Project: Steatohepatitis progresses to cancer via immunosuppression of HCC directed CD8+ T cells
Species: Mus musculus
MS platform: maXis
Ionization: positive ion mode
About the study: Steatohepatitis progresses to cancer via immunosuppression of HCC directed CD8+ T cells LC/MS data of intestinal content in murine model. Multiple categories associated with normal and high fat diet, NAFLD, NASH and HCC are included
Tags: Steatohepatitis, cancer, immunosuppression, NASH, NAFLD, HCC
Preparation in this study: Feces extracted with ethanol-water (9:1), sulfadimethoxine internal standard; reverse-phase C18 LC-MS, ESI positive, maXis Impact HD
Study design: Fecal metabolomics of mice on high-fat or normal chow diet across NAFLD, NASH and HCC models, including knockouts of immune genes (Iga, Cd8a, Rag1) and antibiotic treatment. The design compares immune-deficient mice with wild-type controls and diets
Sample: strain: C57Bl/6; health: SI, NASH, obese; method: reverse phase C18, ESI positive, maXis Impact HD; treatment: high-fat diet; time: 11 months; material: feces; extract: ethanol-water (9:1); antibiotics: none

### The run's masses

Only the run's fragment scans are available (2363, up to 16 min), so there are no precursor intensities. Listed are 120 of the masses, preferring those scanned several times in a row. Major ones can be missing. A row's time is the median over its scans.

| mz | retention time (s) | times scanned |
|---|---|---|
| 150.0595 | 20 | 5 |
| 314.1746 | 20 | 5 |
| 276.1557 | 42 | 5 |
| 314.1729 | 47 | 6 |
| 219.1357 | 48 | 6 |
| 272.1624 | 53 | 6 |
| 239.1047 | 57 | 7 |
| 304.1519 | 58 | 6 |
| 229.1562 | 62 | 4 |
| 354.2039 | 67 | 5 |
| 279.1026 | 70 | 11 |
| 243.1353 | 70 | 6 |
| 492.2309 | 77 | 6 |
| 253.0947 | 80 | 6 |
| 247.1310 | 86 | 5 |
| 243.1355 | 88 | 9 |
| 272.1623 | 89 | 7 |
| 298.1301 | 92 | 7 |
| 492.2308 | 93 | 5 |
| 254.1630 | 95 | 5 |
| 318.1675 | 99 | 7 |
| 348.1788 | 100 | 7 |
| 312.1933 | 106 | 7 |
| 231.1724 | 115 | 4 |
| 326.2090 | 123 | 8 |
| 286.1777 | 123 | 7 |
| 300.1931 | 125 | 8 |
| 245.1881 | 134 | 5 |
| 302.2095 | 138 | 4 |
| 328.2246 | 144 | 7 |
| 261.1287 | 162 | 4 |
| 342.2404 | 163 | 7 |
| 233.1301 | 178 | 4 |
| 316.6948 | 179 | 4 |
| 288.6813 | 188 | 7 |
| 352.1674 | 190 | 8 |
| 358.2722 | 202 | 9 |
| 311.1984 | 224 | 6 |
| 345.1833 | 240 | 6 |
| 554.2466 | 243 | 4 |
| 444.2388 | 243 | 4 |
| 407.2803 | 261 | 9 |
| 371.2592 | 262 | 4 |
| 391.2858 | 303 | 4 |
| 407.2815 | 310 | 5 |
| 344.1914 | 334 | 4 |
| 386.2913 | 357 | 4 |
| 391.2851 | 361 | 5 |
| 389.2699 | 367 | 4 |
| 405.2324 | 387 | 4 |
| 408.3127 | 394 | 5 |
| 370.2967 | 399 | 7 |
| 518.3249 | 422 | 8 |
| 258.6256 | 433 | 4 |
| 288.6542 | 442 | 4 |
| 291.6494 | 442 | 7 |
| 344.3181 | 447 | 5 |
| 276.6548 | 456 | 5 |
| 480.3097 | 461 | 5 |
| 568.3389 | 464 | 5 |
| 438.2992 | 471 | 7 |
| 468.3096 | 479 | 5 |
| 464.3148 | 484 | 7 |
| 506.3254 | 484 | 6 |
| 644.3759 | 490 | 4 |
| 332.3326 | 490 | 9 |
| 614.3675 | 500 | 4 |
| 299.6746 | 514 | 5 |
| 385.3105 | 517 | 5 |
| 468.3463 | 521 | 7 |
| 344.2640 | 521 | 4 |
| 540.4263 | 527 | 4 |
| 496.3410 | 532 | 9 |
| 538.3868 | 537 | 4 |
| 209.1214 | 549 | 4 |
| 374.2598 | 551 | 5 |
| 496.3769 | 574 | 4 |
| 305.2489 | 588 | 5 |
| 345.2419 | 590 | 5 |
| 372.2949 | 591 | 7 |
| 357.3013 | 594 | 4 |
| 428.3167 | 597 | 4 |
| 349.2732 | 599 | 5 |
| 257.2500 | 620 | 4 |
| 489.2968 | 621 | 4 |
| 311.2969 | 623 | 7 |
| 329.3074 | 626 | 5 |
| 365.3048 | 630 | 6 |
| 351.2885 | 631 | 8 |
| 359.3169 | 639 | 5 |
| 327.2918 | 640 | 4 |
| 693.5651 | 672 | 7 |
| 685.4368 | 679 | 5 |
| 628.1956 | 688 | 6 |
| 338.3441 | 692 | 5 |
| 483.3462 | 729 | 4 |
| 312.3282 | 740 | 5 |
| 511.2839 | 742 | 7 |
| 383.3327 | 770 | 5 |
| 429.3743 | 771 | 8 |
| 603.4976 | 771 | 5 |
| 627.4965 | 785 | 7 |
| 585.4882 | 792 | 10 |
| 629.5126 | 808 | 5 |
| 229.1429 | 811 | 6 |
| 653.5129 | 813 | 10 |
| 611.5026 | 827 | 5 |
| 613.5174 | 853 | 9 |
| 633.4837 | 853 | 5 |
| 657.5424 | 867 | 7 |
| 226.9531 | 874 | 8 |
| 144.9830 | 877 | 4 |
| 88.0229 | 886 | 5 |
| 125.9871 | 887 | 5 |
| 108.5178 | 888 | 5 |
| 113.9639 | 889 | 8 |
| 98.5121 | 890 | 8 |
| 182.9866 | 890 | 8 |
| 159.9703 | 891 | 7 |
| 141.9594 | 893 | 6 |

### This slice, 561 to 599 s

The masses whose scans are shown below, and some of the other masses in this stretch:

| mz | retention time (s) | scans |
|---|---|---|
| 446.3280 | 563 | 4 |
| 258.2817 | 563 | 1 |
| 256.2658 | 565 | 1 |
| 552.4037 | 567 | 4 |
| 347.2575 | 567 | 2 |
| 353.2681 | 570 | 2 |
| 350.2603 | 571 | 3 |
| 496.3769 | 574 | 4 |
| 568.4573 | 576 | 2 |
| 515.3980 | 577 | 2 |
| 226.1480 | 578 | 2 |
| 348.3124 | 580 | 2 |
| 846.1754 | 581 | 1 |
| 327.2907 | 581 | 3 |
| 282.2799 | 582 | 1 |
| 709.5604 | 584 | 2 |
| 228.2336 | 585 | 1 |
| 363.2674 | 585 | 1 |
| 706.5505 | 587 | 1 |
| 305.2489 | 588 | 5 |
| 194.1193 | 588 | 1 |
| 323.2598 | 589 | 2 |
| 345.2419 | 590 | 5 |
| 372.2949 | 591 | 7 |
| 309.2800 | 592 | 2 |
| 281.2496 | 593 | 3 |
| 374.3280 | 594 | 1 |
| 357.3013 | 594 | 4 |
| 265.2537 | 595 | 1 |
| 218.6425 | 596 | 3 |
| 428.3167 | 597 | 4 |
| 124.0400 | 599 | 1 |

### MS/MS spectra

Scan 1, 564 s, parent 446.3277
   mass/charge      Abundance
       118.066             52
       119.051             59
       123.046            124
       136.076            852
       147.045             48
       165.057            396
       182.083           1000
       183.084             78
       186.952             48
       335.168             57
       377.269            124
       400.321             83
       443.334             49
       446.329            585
Composition C27H44NO4+; not identified further. Estimated probability 1.00. Class: Carboxylic acids and derivatives.
Peak formulas, by exact mass: 446.329 C27H44NO4+ (precursor) | 400.321 C26H42NO2+ | 377.269 C23H37O4+ | 182.083 C9H12NO3+ | 165.057 C9H9O3+ | 147.045 C9H7O2+ | 136.076 C8H10NO+ | 123.046 C7H7O2+ | 119.051 C8H7O+ | 118.066 C8H8N+

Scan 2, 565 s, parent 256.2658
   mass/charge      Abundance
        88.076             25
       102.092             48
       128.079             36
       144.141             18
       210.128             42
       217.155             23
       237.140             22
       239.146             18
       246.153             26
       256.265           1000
Tentative composition C16H34NO+. This scan alone may not settle the call.

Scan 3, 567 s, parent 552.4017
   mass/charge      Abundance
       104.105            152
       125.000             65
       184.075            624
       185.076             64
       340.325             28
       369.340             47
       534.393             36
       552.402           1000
Ion C28H59NO7P+, likely [M+H]+ of C28H58NO7P; structure open. Estimated probability 0.94. Class: Glycerophospholipids.
Peak formulas, by exact mass: 552.402 C28H59NO7P+ (precursor) | 534.393 C28H57NO6P+ | 340.325 C21H42NO2+ | 125.000 C2H6O4P+

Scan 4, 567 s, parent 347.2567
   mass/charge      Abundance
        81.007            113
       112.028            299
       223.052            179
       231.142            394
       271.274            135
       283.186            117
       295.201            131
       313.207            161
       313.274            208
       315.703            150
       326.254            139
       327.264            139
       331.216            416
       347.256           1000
Tentative composition C22H35O3+. This scan alone may not settle the call. Some main peaks are unassigned, so the spectrum may be mixed.

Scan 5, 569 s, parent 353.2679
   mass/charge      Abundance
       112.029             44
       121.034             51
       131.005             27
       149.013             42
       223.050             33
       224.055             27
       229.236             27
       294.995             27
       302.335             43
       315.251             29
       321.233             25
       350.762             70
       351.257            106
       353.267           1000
Not annotated.

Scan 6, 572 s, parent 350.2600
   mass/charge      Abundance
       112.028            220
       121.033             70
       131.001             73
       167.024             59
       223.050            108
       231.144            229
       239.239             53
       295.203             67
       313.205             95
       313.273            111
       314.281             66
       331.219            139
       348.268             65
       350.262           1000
Losses from the precursor: HCl to 314.281.

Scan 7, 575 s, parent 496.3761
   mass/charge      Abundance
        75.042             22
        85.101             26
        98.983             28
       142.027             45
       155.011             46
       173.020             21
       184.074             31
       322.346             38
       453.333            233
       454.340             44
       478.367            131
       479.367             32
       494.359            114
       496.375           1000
Tentatively the lipid LPE O-20:0 (C25H54NO6P, [M+H]+). Estimated probability 0.65.
Peak formulas, by exact mass: 496.375 C25H55NO6P+ (precursor) | 478.367 C25H53NO5P+ | 453.333 C23H50O6P+ | 322.346 C22H44N+ | 173.020 C3H10O6P+ | 155.011 C3H8O5P+ | 142.027 C2H9NO4P+ | 98.983 H4O4P+ | 85.101 C6H13+

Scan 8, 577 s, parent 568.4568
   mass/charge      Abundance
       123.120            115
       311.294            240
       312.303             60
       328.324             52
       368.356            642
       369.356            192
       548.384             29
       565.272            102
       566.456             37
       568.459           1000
Ion C33H62NO6+, likely [M+H]+ of C33H61NO6; structure open. Estimated probability 0.82.
Peak formulas, by exact mass: 568.459 C33H62NO6+ (precursor) | 368.356 C23H46NO2+ | 328.324 C20H42NO2+ | 311.294 C20H39O2+
Chance of each structure for C33H61NO6 [M+H]+: CCCCCCCCCCCCCCCCCC(=O)OCCN1C(C)(C)CC(OC(=O)CCC(=O)O)CC1(C)C (in silico) (21%) | other (79%)

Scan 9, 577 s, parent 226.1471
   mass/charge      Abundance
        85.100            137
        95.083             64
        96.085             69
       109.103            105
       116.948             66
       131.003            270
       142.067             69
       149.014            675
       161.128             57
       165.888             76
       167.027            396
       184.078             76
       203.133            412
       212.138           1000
Fragments with one fitting formula: 109.103 C8H13+.

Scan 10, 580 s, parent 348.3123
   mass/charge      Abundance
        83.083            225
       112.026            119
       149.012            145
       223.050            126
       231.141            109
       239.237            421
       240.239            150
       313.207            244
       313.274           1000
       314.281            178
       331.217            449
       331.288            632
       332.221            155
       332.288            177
Probably MG 16:0, C19H38O4, as [M+NH4]+. Estimated probability 0.76.
Peak formulas, by exact mass: 331.288 C19H39O4+ | 313.274 C19H37O3+ | 239.237 C16H31O+

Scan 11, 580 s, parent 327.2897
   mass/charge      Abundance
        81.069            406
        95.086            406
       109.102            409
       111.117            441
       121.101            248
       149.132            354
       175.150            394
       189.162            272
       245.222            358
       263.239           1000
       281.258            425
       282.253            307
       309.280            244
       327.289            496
Tentatively the lipid FA 18:1;O ethyl ester (C20H38O3, [M+H]+). Estimated probability 0.57.
Peak formulas, by exact mass: 327.289 C20H39O3+ (precursor) | 309.280 C20H37O2+ | 263.239 C18H31O+ | 175.150 C13H19+ | 149.132 C11H17+ | 121.101 C9H13+ | 111.117 C8H15+ | 109.102 C8H13+ | 95.086 C7H11+ | 81.069 C6H9+

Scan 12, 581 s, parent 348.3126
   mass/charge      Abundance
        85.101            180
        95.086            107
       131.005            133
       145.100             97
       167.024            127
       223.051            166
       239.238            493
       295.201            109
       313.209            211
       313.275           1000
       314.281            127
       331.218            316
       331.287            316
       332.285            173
Probably MG 16:0, C19H38O4, as [M+NH4]+. Estimated probability 0.75.
Peak formulas, by exact mass: 331.287 C19H39O4+ | 313.275 C19H37O3+ | 239.238 C16H31O+ | 95.086 C7H11+ | 85.101 C6H13+

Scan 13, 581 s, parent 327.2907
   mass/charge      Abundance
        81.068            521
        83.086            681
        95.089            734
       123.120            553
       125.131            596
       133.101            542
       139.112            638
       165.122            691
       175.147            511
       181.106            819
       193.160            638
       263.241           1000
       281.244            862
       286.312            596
Tentative composition C20H39O3+. Some main peaks are unassigned, so the spectrum may be mixed.

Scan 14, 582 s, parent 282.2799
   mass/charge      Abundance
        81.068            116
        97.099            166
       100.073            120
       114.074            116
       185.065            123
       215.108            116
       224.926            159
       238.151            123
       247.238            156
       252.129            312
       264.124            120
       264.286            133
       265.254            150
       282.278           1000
Tentative composition C18H36NO+. Some main peaks are unassigned, so the spectrum may be mixed.

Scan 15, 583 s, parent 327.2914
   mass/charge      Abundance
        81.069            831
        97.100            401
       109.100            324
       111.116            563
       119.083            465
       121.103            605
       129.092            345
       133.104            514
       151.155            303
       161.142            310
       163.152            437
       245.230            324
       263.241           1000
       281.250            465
Tentative composition C20H39O3+. Some main peaks are unassigned, so the spectrum may be mixed.

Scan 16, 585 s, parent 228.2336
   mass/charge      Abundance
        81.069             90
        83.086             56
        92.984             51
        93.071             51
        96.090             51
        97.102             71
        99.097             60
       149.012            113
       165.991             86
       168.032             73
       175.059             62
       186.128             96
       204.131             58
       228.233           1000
Tentative composition C14H30NO+. This scan alone may not settle the call.

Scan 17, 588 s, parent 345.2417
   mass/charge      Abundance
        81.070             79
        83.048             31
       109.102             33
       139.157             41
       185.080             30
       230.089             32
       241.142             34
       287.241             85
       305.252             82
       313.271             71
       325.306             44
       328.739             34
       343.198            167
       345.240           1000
Tentative composition C22H33O3+. This scan alone may not settle the call.

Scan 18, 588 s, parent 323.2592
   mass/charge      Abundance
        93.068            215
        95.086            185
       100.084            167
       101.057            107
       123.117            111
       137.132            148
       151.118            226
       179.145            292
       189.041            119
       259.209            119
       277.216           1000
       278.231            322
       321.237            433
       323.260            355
Tentative composition C20H35O3+. Estimated probability 0.82.
Peak formulas, by exact mass: 323.260 C20H35O3+ (precursor) | 277.216 C18H29O2+ | 259.209 C18H27O+ | 179.145 C12H19O+ | 137.132 C10H17+ | 123.117 C9H15+ | 95.086 C7H11+
Chance of each structure for C20H34O3 [M+H]+: CCCCCc1oc(CCCCCCCCC(=O)O)c(C)c1C (7%) | ethyl 8-(5-hexylfuran-2-yl)octanoate, CCCCCCc1ccc(CCCCCCCC(=O)OCC)o1 (4%) | other (89%)

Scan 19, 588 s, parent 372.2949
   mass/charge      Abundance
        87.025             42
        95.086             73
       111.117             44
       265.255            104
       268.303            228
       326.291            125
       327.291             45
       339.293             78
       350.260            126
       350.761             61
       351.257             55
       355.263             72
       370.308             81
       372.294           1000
Ion C21H42NO2S+, likely [M+H]+ of C21H41NO2S; structure open. Estimated probability 0.87. Class: Carboxylic acids and derivatives. This scan alone may not settle the call.
Peak formulas, by exact mass: 372.294 C21H42NO2S+ (precursor) | 326.291 C20H40NS+ | 268.303 C18H38N+ | 265.255 C18H33O+ | 111.117 C8H15+ | 95.086 C7H11+
Chance of each structure for C21H41NO2S [M+H]+: CCCCCCCCCCCCCCCCCC1NC(C(=O)O)CS1 (in silico) (13%) | 2-(octadec-9-enylamino)-3-sulfanylpropanoic acid, CCCCCCCCC=CCCCCCCCCNC(CS)C(=O)O (3%) | other (84%)

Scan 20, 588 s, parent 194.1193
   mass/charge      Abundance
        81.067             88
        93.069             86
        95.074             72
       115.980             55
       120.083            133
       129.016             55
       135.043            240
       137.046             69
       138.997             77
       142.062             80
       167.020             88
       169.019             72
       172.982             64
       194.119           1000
Composition C11H16NO2+; not identified further. This scan alone may not settle the call.

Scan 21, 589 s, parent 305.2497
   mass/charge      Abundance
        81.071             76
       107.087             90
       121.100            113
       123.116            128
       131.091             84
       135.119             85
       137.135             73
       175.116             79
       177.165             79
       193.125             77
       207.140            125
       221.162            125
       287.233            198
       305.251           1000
Composition C20H33O2+; not identified further.

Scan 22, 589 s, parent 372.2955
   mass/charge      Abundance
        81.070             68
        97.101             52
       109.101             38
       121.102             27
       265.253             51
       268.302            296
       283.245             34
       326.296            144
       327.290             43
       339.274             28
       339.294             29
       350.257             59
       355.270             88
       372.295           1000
Ion C21H42NO2S+, likely [M+H]+ of C21H41NO2S; structure open. This scan alone may not settle the call. Estimated probability 0.73.
Peak formulas, by exact mass: 372.295 C21H42NO2S+ (precursor) | 355.270 C21H39O2S+ | 283.245 C18H35S+ | 268.302 C18H38N+ | 265.253 C18H33O+ | 121.102 C9H13+ | 109.101 C8H13+ | 97.101 C7H13+ | 81.070 C6H9+
Chance of each structure for C21H41NO2S [M+H]+: 2-(octadec-9-enylamino)-3-sulfanylpropanoic acid, CCCCCCCCC=CCCCCCCCCNC(CS)C(=O)O (32%) | CCCCCCCCCCCCCCCCCC1NC(C(=O)O)CS1 (in silico) (4%) | other (64%)

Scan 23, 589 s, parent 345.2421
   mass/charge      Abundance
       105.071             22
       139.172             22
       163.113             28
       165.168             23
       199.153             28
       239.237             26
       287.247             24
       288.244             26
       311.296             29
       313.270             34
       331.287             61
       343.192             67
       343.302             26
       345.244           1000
Tentative composition C22H33O3+. This scan alone may not settle the call.

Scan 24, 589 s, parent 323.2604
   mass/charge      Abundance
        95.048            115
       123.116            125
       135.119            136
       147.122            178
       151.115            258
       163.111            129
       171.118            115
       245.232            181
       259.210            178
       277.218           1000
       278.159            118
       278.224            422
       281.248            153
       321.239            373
Tentative composition C20H35O3+. Estimated probability 0.54.
Peak formulas, by exact mass: 281.248 C18H33O2+ | 277.218 C18H29O2+ | 259.210 C18H27O+ | 171.118 C13H15+ | 163.111 C11H15O+ | 135.119 C10H15+ | 123.116 C9H15+ | 95.048 C6H7O+
Chance of each structure for C20H34O3 [M+H]+: ethyl (8Z)-17-oxocycloheptadec-8-ene-1-carboxylate, CCOC(=O)C1CCCCCCC=CCCCCCCCC1=O (32%) | CCCCCCC1OCC2(COC(C)=O)C(C)C=C(C)C1C2C (3%) | other (65%)

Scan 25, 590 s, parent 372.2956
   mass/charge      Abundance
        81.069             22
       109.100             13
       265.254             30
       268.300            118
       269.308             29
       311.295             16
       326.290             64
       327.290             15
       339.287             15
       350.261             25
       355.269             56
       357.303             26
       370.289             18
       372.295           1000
Ion C21H42NO2S+, likely [M+H]+ of C21H41NO2S; structure open. Estimated probability 0.86. Class: Carboxylic acids and derivatives.
Peak formulas, by exact mass: 372.295 C21H42NO2S+ (precursor) | 355.269 C21H39O2S+ | 326.290 C20H40NS+ | 311.295 C20H39O2+ | 268.300 C18H38N+ | 265.254 C18H33O+ | 109.100 C8H13+ | 81.069 C6H9+
Chance of each structure for C21H41NO2S [M+H]+: CCCCCCCCCCCCCCCCCC1NC(C(=O)O)CS1 (in silico) (16%) | 2-(octadec-9-enylamino)-3-sulfanylpropanoic acid, CCCCCCCCC=CCCCCCCCCNC(CS)C(=O)O (4%) | other (80%)

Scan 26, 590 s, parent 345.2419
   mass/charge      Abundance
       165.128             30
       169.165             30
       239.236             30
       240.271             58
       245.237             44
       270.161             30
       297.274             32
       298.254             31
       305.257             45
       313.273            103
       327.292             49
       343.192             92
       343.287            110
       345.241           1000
Tentative composition C22H33O3+. This scan alone may not settle the call.

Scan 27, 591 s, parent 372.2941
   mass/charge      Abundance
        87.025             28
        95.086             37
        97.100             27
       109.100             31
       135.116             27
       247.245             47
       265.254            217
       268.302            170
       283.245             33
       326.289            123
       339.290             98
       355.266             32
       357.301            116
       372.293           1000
Ion C21H42NO2S+, likely [M+H]+ of C21H41NO2S; structure open. Estimated probability 0.91. Class: Carboxylic acids and derivatives.
Peak formulas, by exact mass: 372.293 C21H42NO2S+ (precursor) | 355.266 C21H39O2S+ | 326.289 C20H40NS+ | 283.245 C18H35S+ | 268.302 C18H38N+ | 265.254 C18H33O+ | 247.245 C18H31+ | 135.116 C10H15+ | 109.100 C8H13+ | 97.100 C7H13+ | 95.086 C7H11+
Chance of each structure for C21H41NO2S [M+H]+: CCCCCCCCCCCCCCCCCC1NC(C(=O)O)CS1 (in silico) (16%) | 2-(octadec-9-enylamino)-3-sulfanylpropanoic acid, CCCCCCCCC=CCCCCCCCCNC(CS)C(=O)O (4%) | other (80%)

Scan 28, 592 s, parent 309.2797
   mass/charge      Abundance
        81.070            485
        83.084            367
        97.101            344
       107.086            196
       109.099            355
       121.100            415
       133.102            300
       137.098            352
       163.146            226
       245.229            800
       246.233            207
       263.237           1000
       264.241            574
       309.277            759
Tentatively the lipid FA 18:2 ethyl ester (C20H36O2, [M+H]+). Estimated probability 0.57.
Peak formulas, by exact mass: 309.277 C20H37O2+ (precursor) | 263.237 C18H31O+ | 245.229 C18H29+ | 133.102 C10H13+ | 121.100 C9H13+ | 107.086 C8H11+ | 97.101 C7H13+ | 83.084 C6H11+ | 81.070 C6H9+

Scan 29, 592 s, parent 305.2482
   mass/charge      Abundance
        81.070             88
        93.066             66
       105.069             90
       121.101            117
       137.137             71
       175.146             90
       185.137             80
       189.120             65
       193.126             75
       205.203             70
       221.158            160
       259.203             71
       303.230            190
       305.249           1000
Composition C20H33O2+; not identified further.

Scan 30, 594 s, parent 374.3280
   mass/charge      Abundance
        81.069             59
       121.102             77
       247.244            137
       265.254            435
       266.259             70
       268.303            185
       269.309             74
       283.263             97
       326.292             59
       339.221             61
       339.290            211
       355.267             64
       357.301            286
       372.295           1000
Composition C21H44NO4+; not identified further. Estimated probability 1.00. Class: Glycerolipids.
Peak formulas, by exact mass: 357.301 C21H41O4+ | 339.290 C21H39O3+ | 283.263 C18H35O2+ | 268.303 C18H38N+ | 265.254 C18H33O+ | 247.244 C18H31+ | 121.102 C9H13+ | 81.069 C6H9+

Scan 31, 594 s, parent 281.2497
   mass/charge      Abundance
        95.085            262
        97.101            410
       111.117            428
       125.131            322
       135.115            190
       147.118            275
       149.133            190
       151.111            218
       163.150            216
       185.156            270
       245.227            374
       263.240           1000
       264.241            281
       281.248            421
Tentatively the lipid FA 18:2 (C18H32O2, [M+H]+). Estimated probability 0.52.
Peak formulas, by exact mass: 281.248 C18H33O2+ (precursor) | 263.240 C18H31O+ | 245.227 C18H29+ | 185.156 C11H21O2+ | 163.150 C12H19+ | 151.111 C10H15O+ | 149.133 C11H17+ | 147.118 C11H15+ | 125.131 C9H17+ | 111.117 C8H15+ | 97.101 C7H13+ | 95.085 C7H11+

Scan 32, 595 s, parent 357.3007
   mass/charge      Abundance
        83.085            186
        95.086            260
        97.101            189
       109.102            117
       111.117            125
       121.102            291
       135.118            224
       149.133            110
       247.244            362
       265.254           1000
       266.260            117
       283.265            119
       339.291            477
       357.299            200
MG 18:1, C21H40O4, [M+H]+ (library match). Class: monoacylglycerol.
Peak formulas, by exact mass: 357.299 C21H41O4+ (precursor) | 339.291 C21H39O3+ | 283.265 C18H35O2+ | 265.254 C18H33O+ | 247.244 C18H31+ | 149.133 C11H17+ | 135.118 C10H15+ | 121.102 C9H13+ | 111.117 C8H15+ | 109.102 C8H13+ | 97.101 C7H13+ | 95.086 C7H11+ | 83.085 C6H11+

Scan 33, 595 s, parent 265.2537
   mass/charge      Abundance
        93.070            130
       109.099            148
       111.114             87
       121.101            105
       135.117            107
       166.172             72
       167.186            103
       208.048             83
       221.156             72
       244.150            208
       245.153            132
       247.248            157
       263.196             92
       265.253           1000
Tentative composition C18H33O+. Possibly formed in the source.

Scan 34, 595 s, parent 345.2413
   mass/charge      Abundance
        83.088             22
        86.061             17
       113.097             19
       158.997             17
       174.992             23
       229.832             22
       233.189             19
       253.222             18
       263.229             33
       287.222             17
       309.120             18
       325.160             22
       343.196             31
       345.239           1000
Tentative composition C22H33O3+. This scan alone may not settle the call.

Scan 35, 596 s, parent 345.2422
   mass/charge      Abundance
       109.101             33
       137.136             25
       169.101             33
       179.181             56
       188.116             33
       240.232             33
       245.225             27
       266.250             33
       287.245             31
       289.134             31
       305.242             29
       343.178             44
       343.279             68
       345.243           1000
Composition C20H34NaO3+; not identified further. Another ion of the same compound would help confirm this.

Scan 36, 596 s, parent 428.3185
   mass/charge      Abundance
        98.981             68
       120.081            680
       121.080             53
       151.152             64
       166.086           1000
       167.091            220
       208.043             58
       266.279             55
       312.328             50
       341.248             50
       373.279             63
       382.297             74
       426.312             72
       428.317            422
Probably FA 18:2 amide of phenylalanine, C27H41NO3, as [M+H]+. Estimated probability 0.74.
Peak formulas, by exact mass: 428.317 C27H42NO3+ (precursor) | 341.248 C23H33O2+ | 166.086 C9H12NO2+ | 120.081 C8H10N+

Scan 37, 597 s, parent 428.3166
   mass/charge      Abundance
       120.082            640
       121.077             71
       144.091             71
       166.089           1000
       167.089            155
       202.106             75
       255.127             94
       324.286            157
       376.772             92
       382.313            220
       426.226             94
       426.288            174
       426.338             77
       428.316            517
Ion C27H42NO3+, likely [M+H]+ of C27H41NO3; structure open. Estimated probability 0.92. Class: Carboxylic acids and derivatives.
Peak formulas, by exact mass: 428.316 C27H42NO3+ (precursor) | 382.313 C26H40NO+ | 166.089 C9H12NO2+ | 120.082 C8H10N+

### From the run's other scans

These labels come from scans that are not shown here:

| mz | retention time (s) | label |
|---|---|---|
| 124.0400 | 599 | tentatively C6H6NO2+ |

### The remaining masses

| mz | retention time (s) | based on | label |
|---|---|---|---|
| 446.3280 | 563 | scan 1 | C27H44NO4+ |
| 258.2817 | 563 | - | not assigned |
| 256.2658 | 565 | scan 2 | tentatively C16H34NO+ |
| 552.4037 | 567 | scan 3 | probably C28H58NO7P [M+H]+ |
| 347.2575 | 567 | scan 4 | tentatively C22H35O3+ (the spectrum may be mixed) |
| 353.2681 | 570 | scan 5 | not assigned |
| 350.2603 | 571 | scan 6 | not assigned |
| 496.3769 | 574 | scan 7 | tentatively LPE O-20:0, C25H54NO6P [M+H]+ |
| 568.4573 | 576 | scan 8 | probably C33H61NO6 [M+H]+ |
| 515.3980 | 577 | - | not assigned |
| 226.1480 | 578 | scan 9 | not assigned |
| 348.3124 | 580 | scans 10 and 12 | likely MG 16:0, C19H38O4 [M+NH4]+ |
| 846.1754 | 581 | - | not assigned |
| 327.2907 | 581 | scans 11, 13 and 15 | tentatively FA 18:1;O ethyl ester, C20H38O3 [M+H]+ |
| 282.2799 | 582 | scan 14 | tentatively C18H36NO+ (the spectrum may be mixed) |
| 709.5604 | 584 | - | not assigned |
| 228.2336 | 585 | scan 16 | tentatively C14H30NO+ |
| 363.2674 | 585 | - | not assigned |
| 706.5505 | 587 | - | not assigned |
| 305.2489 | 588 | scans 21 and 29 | probably C20H33O2+ |
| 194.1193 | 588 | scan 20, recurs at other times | probably C11H16NO2+ (perhaps background, or a peak's tail) |
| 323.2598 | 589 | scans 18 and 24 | tentatively C20H35O3+ |
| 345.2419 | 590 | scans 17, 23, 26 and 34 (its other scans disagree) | tentatively C22H33O3+ |
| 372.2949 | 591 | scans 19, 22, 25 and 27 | probably C21H41NO2S [M+H]+ |
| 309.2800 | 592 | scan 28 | tentatively FA 18:2 ethyl ester, C20H36O2 [M+H]+ |
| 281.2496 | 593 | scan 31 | tentatively FA 18:2, C18H32O2 [M+H]+ |
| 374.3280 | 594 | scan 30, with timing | probably [M+NH4]+ of the molecule that gives 357.3013 (putatively MG 18:1) |
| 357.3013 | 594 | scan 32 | putatively MG 18:1, C21H40O4 [M+H]+ |
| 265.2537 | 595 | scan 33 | tentatively C18H33O+ |
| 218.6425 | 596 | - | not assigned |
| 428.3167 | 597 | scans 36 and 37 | likely FA 18:2 amide of phenylalanine, C27H41NO3 [M+H]+ |

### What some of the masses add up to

- At 594 s, 2 masses probably come from one molecule, putatively MG 18:1 (C21H40O4): 357.3013 [M+H]+ and 374.3280 [M+NH4]+.